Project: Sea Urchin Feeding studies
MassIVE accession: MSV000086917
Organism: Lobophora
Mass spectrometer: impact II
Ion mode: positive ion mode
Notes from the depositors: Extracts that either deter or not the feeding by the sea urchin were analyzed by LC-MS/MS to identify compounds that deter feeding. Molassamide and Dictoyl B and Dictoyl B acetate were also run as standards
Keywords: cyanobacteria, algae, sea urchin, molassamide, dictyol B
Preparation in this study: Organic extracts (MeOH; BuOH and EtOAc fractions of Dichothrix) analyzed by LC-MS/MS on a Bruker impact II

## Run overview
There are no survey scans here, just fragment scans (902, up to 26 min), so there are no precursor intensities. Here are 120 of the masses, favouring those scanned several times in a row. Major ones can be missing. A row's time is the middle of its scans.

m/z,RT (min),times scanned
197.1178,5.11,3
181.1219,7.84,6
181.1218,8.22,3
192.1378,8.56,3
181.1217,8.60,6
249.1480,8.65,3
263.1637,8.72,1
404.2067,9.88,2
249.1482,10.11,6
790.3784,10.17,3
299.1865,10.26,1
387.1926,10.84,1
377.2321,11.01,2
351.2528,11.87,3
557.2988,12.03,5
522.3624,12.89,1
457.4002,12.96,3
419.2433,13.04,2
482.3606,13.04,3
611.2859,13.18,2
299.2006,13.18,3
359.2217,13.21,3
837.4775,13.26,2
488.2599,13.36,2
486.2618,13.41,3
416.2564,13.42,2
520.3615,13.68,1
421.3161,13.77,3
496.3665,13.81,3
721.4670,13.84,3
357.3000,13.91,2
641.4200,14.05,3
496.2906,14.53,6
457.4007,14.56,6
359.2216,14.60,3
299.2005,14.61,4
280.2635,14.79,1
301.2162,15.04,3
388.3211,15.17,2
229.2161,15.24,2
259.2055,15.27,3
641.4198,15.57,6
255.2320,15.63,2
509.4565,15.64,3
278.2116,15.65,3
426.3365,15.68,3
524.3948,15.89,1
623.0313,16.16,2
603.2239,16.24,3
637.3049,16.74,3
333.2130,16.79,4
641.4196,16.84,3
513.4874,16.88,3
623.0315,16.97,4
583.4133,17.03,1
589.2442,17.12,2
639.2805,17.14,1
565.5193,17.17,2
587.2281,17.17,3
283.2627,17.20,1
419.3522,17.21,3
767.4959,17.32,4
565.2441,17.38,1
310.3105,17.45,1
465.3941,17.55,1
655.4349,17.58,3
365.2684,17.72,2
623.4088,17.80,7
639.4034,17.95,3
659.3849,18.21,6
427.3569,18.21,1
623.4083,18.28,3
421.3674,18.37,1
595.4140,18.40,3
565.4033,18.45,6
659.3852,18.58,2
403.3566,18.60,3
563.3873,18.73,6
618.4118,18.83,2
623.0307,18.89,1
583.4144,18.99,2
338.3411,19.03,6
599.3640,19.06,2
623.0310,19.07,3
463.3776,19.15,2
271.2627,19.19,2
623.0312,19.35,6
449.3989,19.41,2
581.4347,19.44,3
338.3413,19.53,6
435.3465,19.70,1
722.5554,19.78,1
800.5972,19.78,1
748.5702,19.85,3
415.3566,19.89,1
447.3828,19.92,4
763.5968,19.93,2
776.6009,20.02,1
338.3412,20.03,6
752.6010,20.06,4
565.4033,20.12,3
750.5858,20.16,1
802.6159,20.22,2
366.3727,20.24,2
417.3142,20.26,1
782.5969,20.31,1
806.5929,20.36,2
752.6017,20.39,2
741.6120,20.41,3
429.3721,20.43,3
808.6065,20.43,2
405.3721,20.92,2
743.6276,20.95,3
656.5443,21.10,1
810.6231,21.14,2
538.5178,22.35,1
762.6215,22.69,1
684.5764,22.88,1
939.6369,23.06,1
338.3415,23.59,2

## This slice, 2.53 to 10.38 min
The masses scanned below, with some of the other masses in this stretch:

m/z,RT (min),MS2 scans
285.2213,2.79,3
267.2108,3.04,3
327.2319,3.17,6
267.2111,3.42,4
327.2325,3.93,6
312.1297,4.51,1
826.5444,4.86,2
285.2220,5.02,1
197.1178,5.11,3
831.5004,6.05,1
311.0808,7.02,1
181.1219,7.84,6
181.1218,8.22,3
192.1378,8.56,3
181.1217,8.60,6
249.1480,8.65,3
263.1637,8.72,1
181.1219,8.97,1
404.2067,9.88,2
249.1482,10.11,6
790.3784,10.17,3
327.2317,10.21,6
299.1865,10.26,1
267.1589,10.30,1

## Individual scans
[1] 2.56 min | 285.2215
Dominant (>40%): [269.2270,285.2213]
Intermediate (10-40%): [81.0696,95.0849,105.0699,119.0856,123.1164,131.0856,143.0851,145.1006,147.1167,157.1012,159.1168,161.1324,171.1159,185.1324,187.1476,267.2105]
Composition C20H29O+; not identified further. (p = 1.00).
Assigned peaks: 81.0696 C6H9+; 95.0849 C7H11+ loss of C13H18O; 105.0699 C8H9+ loss of C12H20O; 119.0856 C9H11+ loss of C11H18O; 123.1164 C9H15+ loss of C11H14O; 131.0856 C10H11+ loss of C10H18O; 143.0851 C11H11+ loss of C9H18O; 145.1006 C11H13+ loss of C9H16O; 147.1167 C11H15+ loss of C9H14O; 157.1012 C12H13+ loss of C8H16O; 159.1168 C12H15+ loss of C8H14O; 161.1324 C12H17+ loss of C8H12O; 171.1159 C13H15+ loss of C7H14O; 185.1324 C14H17+ loss of C6H12O; 187.1476 C14H19+ loss of C6H10O; 267.2105 C20H27+ loss of H2O; 285.2213 C20H29O+ precursor

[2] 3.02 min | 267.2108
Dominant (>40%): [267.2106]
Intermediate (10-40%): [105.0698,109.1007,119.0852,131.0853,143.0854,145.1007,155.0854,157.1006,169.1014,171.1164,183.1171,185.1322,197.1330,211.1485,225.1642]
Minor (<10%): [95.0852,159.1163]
Composition C20H27+; not identified further. (p = 1.00).
Assigned peaks: 95.0852 C7H11+ loss of C13H16; 105.0698 C8H9+ loss of C12H18; 109.1007 C8H13+ loss of C12H14; 119.0852 C9H11+ loss of C11H16; 131.0853 C10H11+ loss of C10H16; 143.0854 C11H11+ loss of C9H16; 145.1007 C11H13+ loss of C9H14; 155.0854 C12H11+ loss of C8H16; 157.1006 C12H13+ loss of C8H14; 159.1163 C12H15+ loss of C8H12; 169.1014 C13H13+ loss of C7H14; 171.1164 C13H15+ loss of C7H12; 183.1171 C14H15+ loss of C6H12; 185.1322 C14H17+ loss of C6H10; 197.1330 C15H17+ loss of C5H10; 211.1485 C16H19+ loss of C4H8; 225.1642 C17H21+ loss of C3H6; 267.2106 C20H27+ precursor

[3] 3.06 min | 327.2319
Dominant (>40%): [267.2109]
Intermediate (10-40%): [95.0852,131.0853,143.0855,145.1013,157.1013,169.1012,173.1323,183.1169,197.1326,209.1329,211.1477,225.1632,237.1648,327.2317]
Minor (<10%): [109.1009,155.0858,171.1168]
Composition C22H31O2+; not identified further. (p = 1.00).
Assigned peaks: 95.0852 C7H11+; 109.1009 C8H13+; 131.0853 C10H11+ loss of C12H20O2; 143.0855 C11H11+ loss of C11H20O2; 145.1013 C11H13+ loss of C11H18O2; 155.0858 C12H11+ loss of C10H20O2; 157.1013 C12H13+ loss of C10H18O2; 169.1012 C13H13+ loss of C9H18O2; 171.1168 C13H15+ loss of C9H16O2; 173.1323 C13H17+ loss of C9H14O2; 183.1169 C14H15+ loss of C8H16O2; 197.1326 C15H17+ loss of C7H14O2; 209.1329 C16H17+ loss of C6H14O2; 211.1477 C16H19+ loss of C6H12O2; 225.1632 C17H21+ loss of C5H10O2; 267.2109 C20H27+ loss of C2H4O2; 327.2317 C22H31O2+ precursor

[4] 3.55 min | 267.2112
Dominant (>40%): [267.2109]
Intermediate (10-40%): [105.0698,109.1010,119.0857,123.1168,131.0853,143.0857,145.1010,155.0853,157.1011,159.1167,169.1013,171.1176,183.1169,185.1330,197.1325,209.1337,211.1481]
Composition C20H27+; not identified further. (p = 1.00).
Assigned peaks: 105.0698 C8H9+ loss of C12H18; 109.1010 C8H13+ loss of C12H14; 119.0857 C9H11+ loss of C11H16; 123.1168 C9H15+ loss of C11H12; 131.0853 C10H11+ loss of C10H16; 143.0857 C11H11+ loss of C9H16; 145.1010 C11H13+ loss of C9H14; 155.0853 C12H11+ loss of C8H16; 157.1011 C12H13+ loss of C8H14; 159.1167 C12H15+ loss of C8H12; 169.1013 C13H13+ loss of C7H14; 183.1169 C14H15+ loss of C6H12; 185.1330 C14H17+ loss of C6H10; 197.1325 C15H17+ loss of C5H10; 211.1481 C16H19+ loss of C4H8; 267.2109 C20H27+ precursor

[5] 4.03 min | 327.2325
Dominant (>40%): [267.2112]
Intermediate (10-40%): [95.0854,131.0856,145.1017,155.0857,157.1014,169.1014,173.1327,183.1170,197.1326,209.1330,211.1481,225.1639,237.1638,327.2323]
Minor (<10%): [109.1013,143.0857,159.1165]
Composition C22H31O2+; not identified further. (p = 1.00).
Assigned peaks: 95.0854 C7H11+; 109.1013 C8H13+; 131.0856 C10H11+ loss of C12H20O2; 143.0857 C11H11+ loss of C11H20O2; 145.1017 C11H13+ loss of C11H18O2; 155.0857 C12H11+ loss of C10H20O2; 157.1014 C12H13+ loss of C10H18O2; 159.1165 C12H15+ loss of C10H16O2; 169.1014 C13H13+ loss of C9H18O2; 173.1327 C13H17+ loss of C9H14O2; 183.1170 C14H15+ loss of C8H16O2; 197.1326 C15H17+ loss of C7H14O2; 209.1330 C16H17+ loss of C6H14O2; 211.1481 C16H19+ loss of C6H12O2; 225.1639 C17H21+ loss of C5H10O2; 237.1638 C18H21+ loss of C4H10O2; 267.2112 C20H27+ loss of C2H4O2; 327.2323 C22H31O2+ precursor

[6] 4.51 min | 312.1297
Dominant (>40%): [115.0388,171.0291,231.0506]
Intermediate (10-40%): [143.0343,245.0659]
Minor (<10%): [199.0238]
Tentative composition C11H22NO9+. (p = 0.58).
Possible structures for C11H18O9 [M+NH4]+ (probability): COC(=O)C(OC)(OC)C1OC(=O)C(OC)(OC)C1O: 26%; none of these: 74%
Assigned peaks: 115.0388 C5H7O3+ loss of C6H15NO6; 143.0343 C6H7O4+; 171.0291 C7H7O5+; 199.0238 C8H7O6+; 231.0506 C9H11O7+; 245.0659 C10H13O7+

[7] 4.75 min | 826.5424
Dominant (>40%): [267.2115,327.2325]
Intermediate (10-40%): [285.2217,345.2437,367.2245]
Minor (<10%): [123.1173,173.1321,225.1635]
Low-mass fragments fit 173.1321 C13H17+, 123.1173 C9H15+. No formula scored well. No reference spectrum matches.

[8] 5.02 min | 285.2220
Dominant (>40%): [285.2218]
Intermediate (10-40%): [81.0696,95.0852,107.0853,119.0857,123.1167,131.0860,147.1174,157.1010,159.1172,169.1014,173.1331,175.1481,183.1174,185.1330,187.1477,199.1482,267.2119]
Composition C20H29O+; not identified further. (p = 0.98).
Assigned peaks: 81.0696 C6H9+; 95.0852 C7H11+ loss of C13H18O; 107.0853 C8H11+ loss of C12H18O; 119.0857 C9H11+ loss of C11H18O; 123.1167 C9H15+ loss of C11H14O; 131.0860 C10H11+ loss of C10H18O; 147.1174 C11H15+ loss of C9H14O; 157.1010 C12H13+ loss of C8H16O; 159.1172 C12H15+ loss of C8H14O; 169.1014 C13H13+ loss of C7H16O; 173.1331 C13H17+ loss of C7H12O; 175.1481 C13H19+ loss of C7H10O; 183.1174 C14H15+ loss of C6H14O; 185.1330 C14H17+ loss of C6H12O; 187.1477 C14H19+ loss of C6H10O; 199.1482 C15H19+ loss of C5H10O; 285.2218 C20H29O+ precursor

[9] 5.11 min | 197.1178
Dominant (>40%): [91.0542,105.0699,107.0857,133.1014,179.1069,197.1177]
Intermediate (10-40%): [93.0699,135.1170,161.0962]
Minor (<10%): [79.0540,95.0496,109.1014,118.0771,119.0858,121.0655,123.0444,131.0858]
Level 2: Loliolide | C11H16O3 | [M+H]+ | CC1(C)CC(O)CC2(C)OC(=O)C=C12. Compound class: Benzofurans.
Assigned peaks: 79.0540 C6H7+ loss of C5H10O3; 91.0542 C7H7+ loss of C4H10O3; 93.0699 C7H9+ loss of C4H8O3; 95.0496 C6H7O+ loss of C5H10O2; 105.0699 C8H9+ loss of C3H8O3; 107.0857 C8H11+ loss of C3H6O3; 109.1014 C8H13+ loss of C3H4O3; 119.0858 C9H11+ loss of C2H6O3; 121.0655 C8H9O+ loss of C3H8O2; 123.0444 C7H7O2+ loss of C4H10O; 131.0858 C10H11+; 133.1014 C10H13+ loss of CH2O2 + H2O; 135.1170 C10H15+ loss of CH2O3; 161.0962 C11H13O+ loss of 2 H2O; 179.1069 C11H15O2+ loss of H2O; 197.1177 C11H17O3+ precursor

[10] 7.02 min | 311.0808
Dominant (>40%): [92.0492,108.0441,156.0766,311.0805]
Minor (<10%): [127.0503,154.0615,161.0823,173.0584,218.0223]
Putatively Sulfadimethoxine (C12H14N4O4S, [M+H]+): COc1cc(NS(=O)(=O)c2ccc(N)cc2)nc(OC)n1. Class: Benzenoids > Benzene and substituted derivatives.
Assigned peaks: 92.0492 C6H6N+ (*c1ccc(N)cc1); 108.0441 C6H6NO+; 127.0503 C5H7N2O2+ loss of C7H8N2O2S; 154.0615 C6H8N3O2+ (*Nc1cc(OC)nc(OC)n1); 156.0766 C6H10N3O2+ (*Nc1cc(OC)nc(OC)n1); 218.0223 C6H8N3O4S+ (*S(=O)(=O)Nc1cc(OC)nc(OC)n1); 311.0805 C12H15N4O4S+ precursor

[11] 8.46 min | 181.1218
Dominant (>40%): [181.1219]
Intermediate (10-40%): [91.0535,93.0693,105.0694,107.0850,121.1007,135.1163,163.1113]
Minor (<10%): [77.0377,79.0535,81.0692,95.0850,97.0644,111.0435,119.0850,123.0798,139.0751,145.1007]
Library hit: Dihydroactinidiolide; C11H16O2; [M+H]+; CC1(C)CCCC2(C)OC(=O)C=C12. Belongs to Organoheterocyclic compounds > Benzofurans.
Assigned peaks: 77.0377 C6H5+ loss of C5H12O2; 79.0535 C6H7+ loss of C5H10O2; 81.0692 C6H9+ loss of C5H8O2; 91.0535 C7H7+ loss of C4H10O2; 93.0693 C7H9+ loss of C4H8O2; 95.0850 C7H11+ loss of C4H6O2; 97.0644 C6H9O+ loss of C5H8O; 105.0694 C8H9+ loss of C3H8O2; 107.0850 C8H11+ loss of C3H6O2; 111.0435 C6H7O2+ loss of C5H10; 119.0850 C9H11+ loss of C2H6O2; 121.1007 C9H13+ loss of C2H4O2; 123.0798 C8H11O+ loss of C3H6O; 135.1163 C10H15+ loss of CH2O2; 139.0751 C8H11O2+ loss of C3H6; 145.1007 C11H13+ loss of 2 H2O; 163.1113 C11H15O+ loss of H2O; 181.1219 C11H17O2+ precursor

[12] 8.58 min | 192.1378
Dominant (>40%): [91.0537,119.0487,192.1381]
Composition C12H18NO+; not identified further. (p = 1.00). Class: Benzene and substituted derivatives.
Assigned peaks: 91.0537 C7H7+ loss of C5H11NO; 119.0487 C8H7O+ loss of C4H11N; 192.1381 C12H18NO+ precursor

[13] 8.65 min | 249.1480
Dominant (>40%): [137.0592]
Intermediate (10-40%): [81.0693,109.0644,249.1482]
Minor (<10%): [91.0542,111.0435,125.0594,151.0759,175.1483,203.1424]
Composition C15H21O3+; not identified further. (p = 1.00).
Assigned peaks: 81.0693 C6H9+ loss of C9H12O3; 91.0542 C7H7+ loss of C8H14O3; 109.0644 C7H9O+ loss of C8H12O2; 111.0435 C6H7O2+ loss of C9H14O; 125.0594 C7H9O2+ loss of C8H12O; 137.0592 C8H9O2+ loss of C7H12O; 151.0759 C9H11O2+ loss of C6H10O; 175.1483 C13H19+ loss of C2H2O3; 203.1424 C14H19O+ loss of CH2O2; 249.1482 C15H21O3+ precursor

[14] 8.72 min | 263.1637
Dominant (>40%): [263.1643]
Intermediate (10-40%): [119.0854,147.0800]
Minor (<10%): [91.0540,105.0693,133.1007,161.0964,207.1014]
Composition C16H23O3+; not identified further. (p = 1.00).
Assigned peaks: 91.0540 C7H7+ loss of C9H16O3; 105.0693 C8H9+ loss of C8H14O3; 119.0854 C9H11+ loss of C7H12O3; 133.1007 C10H13+ loss of C6H10O3; 147.0800 C10H11O+ loss of C6H12O2; 161.0964 C11H13O+ loss of C5H10O2; 207.1014 C12H15O3+ loss of C4H8; 263.1643 C16H23O3+ precursor

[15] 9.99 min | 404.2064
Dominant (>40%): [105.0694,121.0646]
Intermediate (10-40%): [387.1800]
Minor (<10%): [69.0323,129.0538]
Likely formula C22H26O6 ([M+NH4]+, ion C22H30NO6+). (p = 0.95).
Possible structures for C22H26O6 [M+NH4]+ (probability): Cc1ccc(C2OC3COC(c4ccc(C)cc4)OC3C(C(O)CO)O2)cc1: 47%; Cc1ccc(C2OCC(C(O)C(O)C3COC(c4ccc(C)cc4)O3)O2)cc1: 9%; Cc1ccccc1C1OC2COC(c3ccccc3C)OC2C(C(O)CO)O1: 4%; Cc1ccc(C2OCC(C3OC(c4ccc(C)cc4)OC3C(O)CO)O2)cc1: 3%; none of these: 37%
Assigned peaks: 105.0694 C8H9+; 121.0646 C8H9O+; 129.0538 C6H9O3+; 387.1800 C22H27O6+ loss of NH3

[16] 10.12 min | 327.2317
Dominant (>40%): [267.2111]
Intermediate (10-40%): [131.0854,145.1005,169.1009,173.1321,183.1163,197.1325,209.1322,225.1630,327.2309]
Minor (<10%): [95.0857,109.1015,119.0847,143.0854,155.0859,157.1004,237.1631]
Composition C22H31O2+; not identified further. (p = 1.00).
Assigned peaks: 95.0857 C7H11+; 109.1015 C8H13+; 119.0847 C9H11+; 131.0854 C10H11+ loss of C12H20O2; 143.0854 C11H11+ loss of C11H20O2; 145.1005 C11H13+ loss of C11H18O2; 155.0859 C12H11+ loss of C10H20O2; 157.1004 C12H13+ loss of C10H18O2; 169.1009 C13H13+ loss of C9H18O2; 173.1321 C13H17+ loss of C9H14O2; 183.1163 C14H15+ loss of C8H16O2; 197.1325 C15H17+ loss of C7H14O2; 209.1322 C16H17+ loss of C6H14O2; 225.1630 C17H21+ loss of C5H10O2; 237.1631 C18H21+ loss of C4H10O2; 267.2111 C20H27+ loss of C2H4O2; 327.2309 C22H31O2+ precursor

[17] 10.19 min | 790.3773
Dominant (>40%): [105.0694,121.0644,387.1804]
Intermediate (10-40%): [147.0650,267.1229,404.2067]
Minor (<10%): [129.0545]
Low-mass fragments fit 129.0545 C6H9O3+, 121.0644 C8H9O+, 105.0694 C8H9+. No formula scored well. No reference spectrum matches.

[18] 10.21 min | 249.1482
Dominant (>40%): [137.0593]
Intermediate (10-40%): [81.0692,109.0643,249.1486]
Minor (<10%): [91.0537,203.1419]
Composition C15H21O3+; not identified further. (p = 1.00).
Assigned peaks: 81.0692 C6H9+ loss of C9H12O3; 91.0537 C7H7+ loss of C8H14O3; 109.0643 C7H9O+ loss of C8H12O2; 137.0593 C8H9O2+ loss of C7H12O; 203.1419 C14H19O+ loss of CH2O2; 249.1486 C15H21O3+ precursor

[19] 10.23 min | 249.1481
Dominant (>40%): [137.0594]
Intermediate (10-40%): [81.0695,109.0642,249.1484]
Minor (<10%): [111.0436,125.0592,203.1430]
Composition C15H21O3+; not identified further. (p = 1.00).
Assigned peaks: 81.0695 C6H9+ loss of C9H12O3; 109.0642 C7H9O+ loss of C8H12O2; 111.0436 C6H7O2+ loss of C9H14O; 125.0592 C7H9O2+ loss of C8H12O; 137.0594 C8H9O2+ loss of C7H12O; 203.1430 C14H19O+ loss of CH2O2; 249.1484 C15H21O3+ precursor

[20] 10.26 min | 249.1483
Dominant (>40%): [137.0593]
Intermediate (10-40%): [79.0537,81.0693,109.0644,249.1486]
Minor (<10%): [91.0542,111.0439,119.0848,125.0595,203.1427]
Composition C15H21O3+; not identified further. (p = 1.00).
Assigned peaks: 79.0537 C6H7+ loss of C9H14O3; 81.0693 C6H9+ loss of C9H12O3; 91.0542 C7H7+ loss of C8H14O3; 109.0644 C7H9O+ loss of C8H12O2; 111.0439 C6H7O2+ loss of C9H14O; 119.0848 C9H11+ loss of C6H10O3; 125.0595 C7H9O2+ loss of C8H12O; 137.0593 C8H9O2+ loss of C7H12O; 203.1427 C14H19O+ loss of CH2O2; 249.1486 C15H21O3+ precursor

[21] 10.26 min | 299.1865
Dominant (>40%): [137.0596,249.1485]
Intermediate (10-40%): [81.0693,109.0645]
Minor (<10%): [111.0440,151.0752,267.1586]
Likely formula C16H26O5 ([M+H]+, ion C16H27O5+). (p = 0.92).
Possible structures for C16H26O5 [M+H]+ (probability): 9-(2-methoxy-3,4-dimethyl-5-oxofuran-2-yl)nonanoic acid, COC1(CCCCCCCCC(=O)O)OC(=O)C(C)=C1C (in silico): 13%; none of these: 87%
Assigned peaks: 81.0693 C6H9+; 109.0645 C7H9O+ loss of C9H18O4; 111.0440 C6H7O2+ loss of C10H20O3; 137.0596 C8H9O2+ loss of C8H18O3; 151.0752 C9H11O2+ loss of C7H16O3; 249.1485 C15H21O3+; 267.1586 C15H23O4+ loss of CH4O

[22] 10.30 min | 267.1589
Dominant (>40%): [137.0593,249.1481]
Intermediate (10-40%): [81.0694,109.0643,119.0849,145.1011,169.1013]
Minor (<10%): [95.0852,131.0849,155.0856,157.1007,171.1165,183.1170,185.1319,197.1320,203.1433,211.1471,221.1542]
Composition C15H23O4+; not identified further. (p = 1.00).
Assigned peaks: 81.0694 C6H9+ loss of C9H14O4; 95.0852 C7H11+ loss of C8H12O4; 109.0643 C7H9O+ loss of C8H14O3; 119.0849 C9H11+ loss of C6H12O4; 131.0849 C10H11+ loss of C5H12O4; 137.0593 C8H9O2+ loss of C7H14O2; 145.1011 C11H13+ loss of C4H10O4; 155.0856 C12H11+; 157.1007 C12H13+; 169.1013 C13H13+; 171.1165 C13H15+; 183.1170 C14H15+; 185.1319 C14H17+; 203.1433 C14H19O+ loss of CH2O2 + H2O; 221.1542 C14H21O2+ loss of CH2O2; 249.1481 C15H21O3+ loss of H2O

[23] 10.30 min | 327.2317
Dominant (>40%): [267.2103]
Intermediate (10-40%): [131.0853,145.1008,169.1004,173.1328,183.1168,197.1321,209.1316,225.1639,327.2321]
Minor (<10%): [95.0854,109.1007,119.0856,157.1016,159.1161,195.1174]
Composition C22H31O2+; not identified further. (p = 1.00).
Assigned peaks: 95.0854 C7H11+; 109.1007 C8H13+; 119.0856 C9H11+; 131.0853 C10H11+ loss of C12H20O2; 145.1008 C11H13+ loss of C11H18O2; 157.1016 C12H13+ loss of C10H18O2; 159.1161 C12H15+ loss of C10H16O2; 169.1004 C13H13+ loss of C9H18O2; 173.1328 C13H17+ loss of C9H14O2; 183.1168 C14H15+ loss of C8H16O2; 195.1174 C15H15+ loss of C7H16O2; 197.1321 C15H17+ loss of C7H14O2; 209.1316 C16H17+ loss of C6H14O2; 225.1639 C17H21+ loss of C5H10O2; 267.2103 C20H27+ loss of C2H4O2; 327.2321 C22H31O2+ precursor

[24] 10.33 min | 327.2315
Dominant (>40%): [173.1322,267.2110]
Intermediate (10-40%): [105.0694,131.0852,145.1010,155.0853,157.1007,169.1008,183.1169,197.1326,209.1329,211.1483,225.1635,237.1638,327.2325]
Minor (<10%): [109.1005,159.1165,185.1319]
Composition C22H31O2+; not identified further. (p = 1.00).
Assigned peaks: 105.0694 C8H9+; 109.1005 C8H13+; 131.0852 C10H11+ loss of C12H20O2; 145.1010 C11H13+ loss of C11H18O2; 155.0853 C12H11+ loss of C10H20O2; 157.1007 C12H13+ loss of C10H18O2; 159.1165 C12H15+ loss of C10H16O2; 169.1008 C13H13+ loss of C9H18O2; 173.1322 C13H17+ loss of C9H14O2; 183.1169 C14H15+ loss of C8H16O2; 185.1319 C14H17+ loss of C8H14O2; 197.1326 C15H17+ loss of C7H14O2; 209.1329 C16H17+ loss of C6H14O2; 211.1483 C16H19+ loss of C6H12O2; 225.1635 C17H21+ loss of C5H10O2; 237.1638 C18H21+ loss of C4H10O2; 267.2110 C20H27+ loss of C2H4O2; 327.2325 C22H31O2+ precursor

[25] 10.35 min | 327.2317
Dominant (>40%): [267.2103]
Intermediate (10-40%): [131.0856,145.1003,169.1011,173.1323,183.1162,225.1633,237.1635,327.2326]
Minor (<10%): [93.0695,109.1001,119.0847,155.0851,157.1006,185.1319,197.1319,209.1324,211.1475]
Composition C22H31O2+; not identified further. (p = 1.00).
Assigned peaks: 93.0695 C7H9+; 109.1001 C8H13+; 119.0847 C9H11+; 131.0856 C10H11+ loss of C12H20O2; 145.1003 C11H13+ loss of C11H18O2; 155.0851 C12H11+ loss of C10H20O2; 157.1006 C12H13+ loss of C10H18O2; 169.1011 C13H13+ loss of C9H18O2; 173.1323 C13H17+ loss of C9H14O2; 183.1162 C14H15+ loss of C8H16O2; 185.1319 C14H17+ loss of C8H14O2; 197.1319 C15H17+ loss of C7H14O2; 209.1324 C16H17+ loss of C6H14O2; 211.1475 C16H19+ loss of C6H12O2; 225.1633 C17H21+ loss of C5H10O2; 237.1635 C18H21+ loss of C4H10O2; 267.2103 C20H27+ loss of C2H4O2; 327.2326 C22H31O2+ precursor

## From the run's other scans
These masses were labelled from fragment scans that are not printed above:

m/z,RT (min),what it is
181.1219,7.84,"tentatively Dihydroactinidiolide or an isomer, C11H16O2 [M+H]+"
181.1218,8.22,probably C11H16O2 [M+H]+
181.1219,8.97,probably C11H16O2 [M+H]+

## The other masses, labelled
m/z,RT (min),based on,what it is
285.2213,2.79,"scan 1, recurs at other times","C20H29O+ (perhaps background, or a peak's tail)"
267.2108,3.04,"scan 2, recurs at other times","C20H27+ (perhaps background, or a peak's tail)"
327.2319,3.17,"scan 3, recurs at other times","C22H31O2+ (perhaps background, or a peak's tail)"
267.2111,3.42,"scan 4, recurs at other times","C20H27+ (perhaps background, or a peak's tail)"
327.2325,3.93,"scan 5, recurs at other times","C22H31O2+ (perhaps background, or a peak's tail)"
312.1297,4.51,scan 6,tentatively C11H22NO9+
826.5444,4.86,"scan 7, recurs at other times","not assigned (perhaps background, or a peak's tail)"
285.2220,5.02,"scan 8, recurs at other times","C20H29O+ (perhaps background, or a peak's tail)"
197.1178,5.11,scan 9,"putatively Loliolide, C11H16O3 [M+H]+"
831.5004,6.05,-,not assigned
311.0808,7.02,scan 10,"putatively Sulfadimethoxine, C12H14N4O4S [M+H]+, often an added standard"
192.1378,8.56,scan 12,C12H18NO+
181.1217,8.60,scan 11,"putatively Dihydroactinidiolide, C11H16O2 [M+H]+"
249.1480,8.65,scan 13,C15H21O3+
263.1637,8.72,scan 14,C16H23O3+
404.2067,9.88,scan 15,probably C22H26O6 [M+NH4]+
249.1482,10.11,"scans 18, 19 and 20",C15H21O3+
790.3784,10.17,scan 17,not assigned
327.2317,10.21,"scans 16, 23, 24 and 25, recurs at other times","C22H31O2+ (perhaps background, or a peak's tail)"
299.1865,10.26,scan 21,probably C16H26O5 [M+H]+
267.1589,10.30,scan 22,C15H23O4+